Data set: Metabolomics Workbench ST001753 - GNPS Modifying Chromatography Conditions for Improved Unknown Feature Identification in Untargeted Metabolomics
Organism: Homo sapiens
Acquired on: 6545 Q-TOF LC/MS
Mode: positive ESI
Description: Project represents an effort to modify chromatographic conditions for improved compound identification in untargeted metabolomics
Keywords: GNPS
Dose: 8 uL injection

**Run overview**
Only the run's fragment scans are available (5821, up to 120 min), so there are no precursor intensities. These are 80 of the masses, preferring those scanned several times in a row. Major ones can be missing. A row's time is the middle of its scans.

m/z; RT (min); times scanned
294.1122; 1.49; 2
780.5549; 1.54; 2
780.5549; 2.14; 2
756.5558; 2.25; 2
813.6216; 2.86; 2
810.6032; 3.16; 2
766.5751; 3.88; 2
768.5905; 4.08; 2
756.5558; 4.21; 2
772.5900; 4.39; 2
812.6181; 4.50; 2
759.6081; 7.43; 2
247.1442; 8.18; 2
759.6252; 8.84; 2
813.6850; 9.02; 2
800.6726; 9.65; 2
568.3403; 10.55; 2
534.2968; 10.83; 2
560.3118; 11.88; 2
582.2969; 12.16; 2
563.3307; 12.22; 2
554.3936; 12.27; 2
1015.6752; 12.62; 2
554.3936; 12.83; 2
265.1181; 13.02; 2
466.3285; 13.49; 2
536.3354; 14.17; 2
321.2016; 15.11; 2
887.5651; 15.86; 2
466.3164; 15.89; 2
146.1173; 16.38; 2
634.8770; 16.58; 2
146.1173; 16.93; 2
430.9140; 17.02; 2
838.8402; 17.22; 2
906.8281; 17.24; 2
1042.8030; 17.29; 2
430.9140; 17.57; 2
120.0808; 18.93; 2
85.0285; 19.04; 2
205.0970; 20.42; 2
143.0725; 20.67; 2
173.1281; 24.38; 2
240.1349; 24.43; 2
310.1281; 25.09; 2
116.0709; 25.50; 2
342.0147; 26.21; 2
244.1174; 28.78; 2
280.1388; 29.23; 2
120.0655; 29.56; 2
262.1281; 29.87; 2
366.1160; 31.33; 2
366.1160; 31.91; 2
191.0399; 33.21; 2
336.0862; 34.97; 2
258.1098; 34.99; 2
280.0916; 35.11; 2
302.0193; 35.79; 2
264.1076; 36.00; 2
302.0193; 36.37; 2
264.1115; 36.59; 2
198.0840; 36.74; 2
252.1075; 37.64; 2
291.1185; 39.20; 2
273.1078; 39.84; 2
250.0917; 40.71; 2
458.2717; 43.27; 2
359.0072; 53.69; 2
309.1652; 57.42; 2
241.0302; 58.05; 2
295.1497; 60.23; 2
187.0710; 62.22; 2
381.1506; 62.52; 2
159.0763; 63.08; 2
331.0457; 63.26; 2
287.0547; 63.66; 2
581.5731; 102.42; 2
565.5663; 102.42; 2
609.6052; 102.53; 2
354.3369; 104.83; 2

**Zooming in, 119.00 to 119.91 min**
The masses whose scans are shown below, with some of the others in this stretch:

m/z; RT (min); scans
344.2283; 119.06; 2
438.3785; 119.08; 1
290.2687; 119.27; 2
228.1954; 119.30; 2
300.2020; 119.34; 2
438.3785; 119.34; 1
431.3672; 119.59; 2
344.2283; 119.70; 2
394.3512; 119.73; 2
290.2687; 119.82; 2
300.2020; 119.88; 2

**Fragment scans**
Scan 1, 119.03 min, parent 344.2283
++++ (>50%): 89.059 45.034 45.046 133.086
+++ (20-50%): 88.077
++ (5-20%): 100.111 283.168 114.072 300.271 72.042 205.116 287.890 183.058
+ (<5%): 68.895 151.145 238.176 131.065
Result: Tentatively heptaethylene glycol, OCCOCCOCCOCCOCCOCCOCCO (C14H30O8, [M+NH4]+). This scan alone may not settle the call. Estimated probability 0.52.
Possible structures for C14H30O8 [M+NH4]+ (probability):
heptaethylene glycol, OCCOCCOCCOCCOCCOCCOCCO: 52%
other: 48%
Peaks:
133.086: C6H13O3+
89.059: C4H9O2+
45.034: C2H5O+

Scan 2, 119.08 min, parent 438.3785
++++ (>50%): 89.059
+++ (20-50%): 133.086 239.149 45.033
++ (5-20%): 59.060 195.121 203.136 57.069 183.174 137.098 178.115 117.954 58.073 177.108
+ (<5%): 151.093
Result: [M+NH4]+ of C23H48O6; a weak lead is 2-[2-[2-[2-(2-tridecoxyethoxy)ethoxy]ethoxy]ethoxy]ethanol, CCCCCCCCCCCCCOCCOCCOCCOCCOCCO or something close to it. Estimated probability 0.51.
Possible structures for C23H48O6 [M+NH4]+ (probability):
2-[2-[2-[2-(2-tridecoxyethoxy)ethoxy]ethoxy]ethoxy]ethanol, CCCCCCCCCCCCCOCCOCCOCCOCCOCCO: 18%
CCCCCCCCCCCC(C)OCCOCCOCCOCCOCCO (in silico): 5%
other: 77%
Peaks:
239.149: C10H23O6+
183.174: C12H23O+
57.069: C4H9+
45.033: C2H5O+

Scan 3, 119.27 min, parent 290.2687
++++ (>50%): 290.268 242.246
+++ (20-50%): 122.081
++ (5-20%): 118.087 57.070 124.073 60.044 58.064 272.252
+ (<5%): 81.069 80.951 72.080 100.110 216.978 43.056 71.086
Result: [M+H]+ of C16H35NO3; a weak lead is N,N-bis(2-hydroxyethyl)dodecan-1-amine oxide, CCCCCCCCCCCC[N+]([O-])(CCO)CCO or something close to it. Estimated probability 0.61.
Peaks:
290.268: C16H36NO3+ precursor
242.246: C15H32NO+ (loss of CH4O2)
122.081: C4H12NO3+
118.087: C5H12NO2+
81.069: C6H9+
72.080: C4H10N+
60.044: C2H6NO+
57.070: C4H9+

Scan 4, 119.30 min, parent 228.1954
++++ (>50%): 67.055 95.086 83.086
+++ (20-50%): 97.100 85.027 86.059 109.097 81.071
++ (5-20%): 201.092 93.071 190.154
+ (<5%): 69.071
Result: Ion formula C13H26NO2+; adduct and structure open. This scan alone may not settle the call.

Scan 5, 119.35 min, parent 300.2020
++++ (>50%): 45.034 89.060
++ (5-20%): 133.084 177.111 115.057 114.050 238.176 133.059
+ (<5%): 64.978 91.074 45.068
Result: [M+NH4]+ of C12H26O7, probably Hexaethylene glycol, OCCOCCOCCOCCOCCOCCO. Estimated probability 0.89.
Possible structures for C12H26O7 [M+NH4]+ (probability):
Hexaethylene glycol, OCCOCCOCCOCCOCCOCCO: 89%
other: 11%
Peaks:
89.060: C4H9O2+ (*CCOCCO)
45.034: C2H5O+

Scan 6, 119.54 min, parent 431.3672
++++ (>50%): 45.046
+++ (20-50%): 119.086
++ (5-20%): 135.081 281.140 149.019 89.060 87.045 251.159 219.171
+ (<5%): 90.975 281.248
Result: Low-mass fragments fit 119.086 C9H11+, 89.060 C4H9O2+, 87.045 C4H7O2+. Formula: undetermined. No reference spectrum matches.

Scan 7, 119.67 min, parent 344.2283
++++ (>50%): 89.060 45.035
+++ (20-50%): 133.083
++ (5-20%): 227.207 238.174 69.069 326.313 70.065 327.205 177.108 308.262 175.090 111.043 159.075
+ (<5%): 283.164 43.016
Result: heptaethylene glycol, OCCOCCOCCOCCOCCOCCOCCO; C14H30O8, [M+NH4]+. No standard was run. This scan alone may not settle the call. Estimated probability 0.91.
Possible structures for C14H30O8 [M+NH4]+ (probability):
heptaethylene glycol, OCCOCCOCCOCCOCCOCCOCCO: 91%
other: 9%
Peaks:
89.060: C4H9O2+ (*CCOCCO)
69.069: C5H9+

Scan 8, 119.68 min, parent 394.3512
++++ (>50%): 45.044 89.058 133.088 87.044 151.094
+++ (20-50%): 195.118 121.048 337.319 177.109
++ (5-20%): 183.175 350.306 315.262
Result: Ion formula C21H48NO5+; adduct and structure open. This scan alone may not settle the call.

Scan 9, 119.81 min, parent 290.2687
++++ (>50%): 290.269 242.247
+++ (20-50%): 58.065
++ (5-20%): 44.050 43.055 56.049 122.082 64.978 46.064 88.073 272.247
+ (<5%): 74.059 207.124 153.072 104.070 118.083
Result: [M+H]+ of C16H35NO3; a weak lead is N,N-bis(2-hydroxyethyl)dodecan-1-amine oxide, CCCCCCCCCCCC[N+]([O-])(CCO)CCO or something close to it. Estimated probability 0.64.
Peaks:
290.269: C16H36NO3+ precursor
242.247: C15H32NO+ (loss of CH4O2)
122.082: C4H12NO3+
104.070: C4H10NO2+
74.059: C3H8NO+
58.065: C3H8N+
56.049: C3H6N+
46.064: C2H8N+
44.050: C2H6N+
43.055: C3H7+

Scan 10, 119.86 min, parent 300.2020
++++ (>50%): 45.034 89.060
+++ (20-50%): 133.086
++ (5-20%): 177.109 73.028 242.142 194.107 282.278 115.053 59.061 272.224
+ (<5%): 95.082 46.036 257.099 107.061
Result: [M+NH4]+ of C12H26O7, probably Hexaethylene glycol, OCCOCCOCCOCCOCCOCCO. Estimated probability 0.88.
Possible structures for C12H26O7 [M+NH4]+ (probability):
Hexaethylene glycol, OCCOCCOCCOCCOCCOCCO: 88%
other: 12%
Peaks:
133.086: C6H13O3+ (*CCOCCOCCO)
89.060: C4H9O2+ (*CCOCCO)
73.028: C3H5O2+
45.034: C2H5O+

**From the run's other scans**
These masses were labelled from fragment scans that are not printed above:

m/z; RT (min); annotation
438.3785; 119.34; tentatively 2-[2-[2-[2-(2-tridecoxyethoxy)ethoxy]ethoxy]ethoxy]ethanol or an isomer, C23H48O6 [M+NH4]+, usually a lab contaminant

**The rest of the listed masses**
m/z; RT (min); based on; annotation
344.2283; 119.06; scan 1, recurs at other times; tentatively heptaethylene glycol, C14H30O8 [M+NH4]+, usually a lab contaminant (perhaps background, or a peak's tail)
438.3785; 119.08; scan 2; tentatively 2-[2-[2-[2-(2-tridecoxyethoxy)ethoxy]ethoxy]ethoxy]ethanol or an isomer, C23H48O6 [M+NH4]+, usually a lab contaminant
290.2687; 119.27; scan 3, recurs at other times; tentatively N,N-bis(2-hydroxyethyl)dodecan-1-amine oxide or an isomer, C16H35NO3 [M+H]+, usually a lab contaminant (perhaps background, or a peak's tail)
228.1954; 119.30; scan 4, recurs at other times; probably C13H26NO2+ (perhaps background, or a peak's tail)
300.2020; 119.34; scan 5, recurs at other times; likely Hexaethylene glycol, C12H26O7 [M+NH4]+, usually a lab contaminant (perhaps background, or a peak's tail)
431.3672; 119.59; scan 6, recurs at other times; unknown (perhaps background, or a peak's tail)
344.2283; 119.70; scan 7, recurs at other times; likely heptaethylene glycol, C14H30O8 [M+NH4]+, usually a lab contaminant (perhaps background, or a peak's tail)
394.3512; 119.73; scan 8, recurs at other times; probably C21H48NO5+ (perhaps background, or a peak's tail)
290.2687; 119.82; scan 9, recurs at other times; tentatively N,N-bis(2-hydroxyethyl)dodecan-1-amine oxide or an isomer, C16H35NO3 [M+H]+, usually a lab contaminant (perhaps background, or a peak's tail)
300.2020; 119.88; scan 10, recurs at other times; likely Hexaethylene glycol, C12H26O7 [M+NH4]+, usually a lab contaminant (perhaps background, or a peak's tail)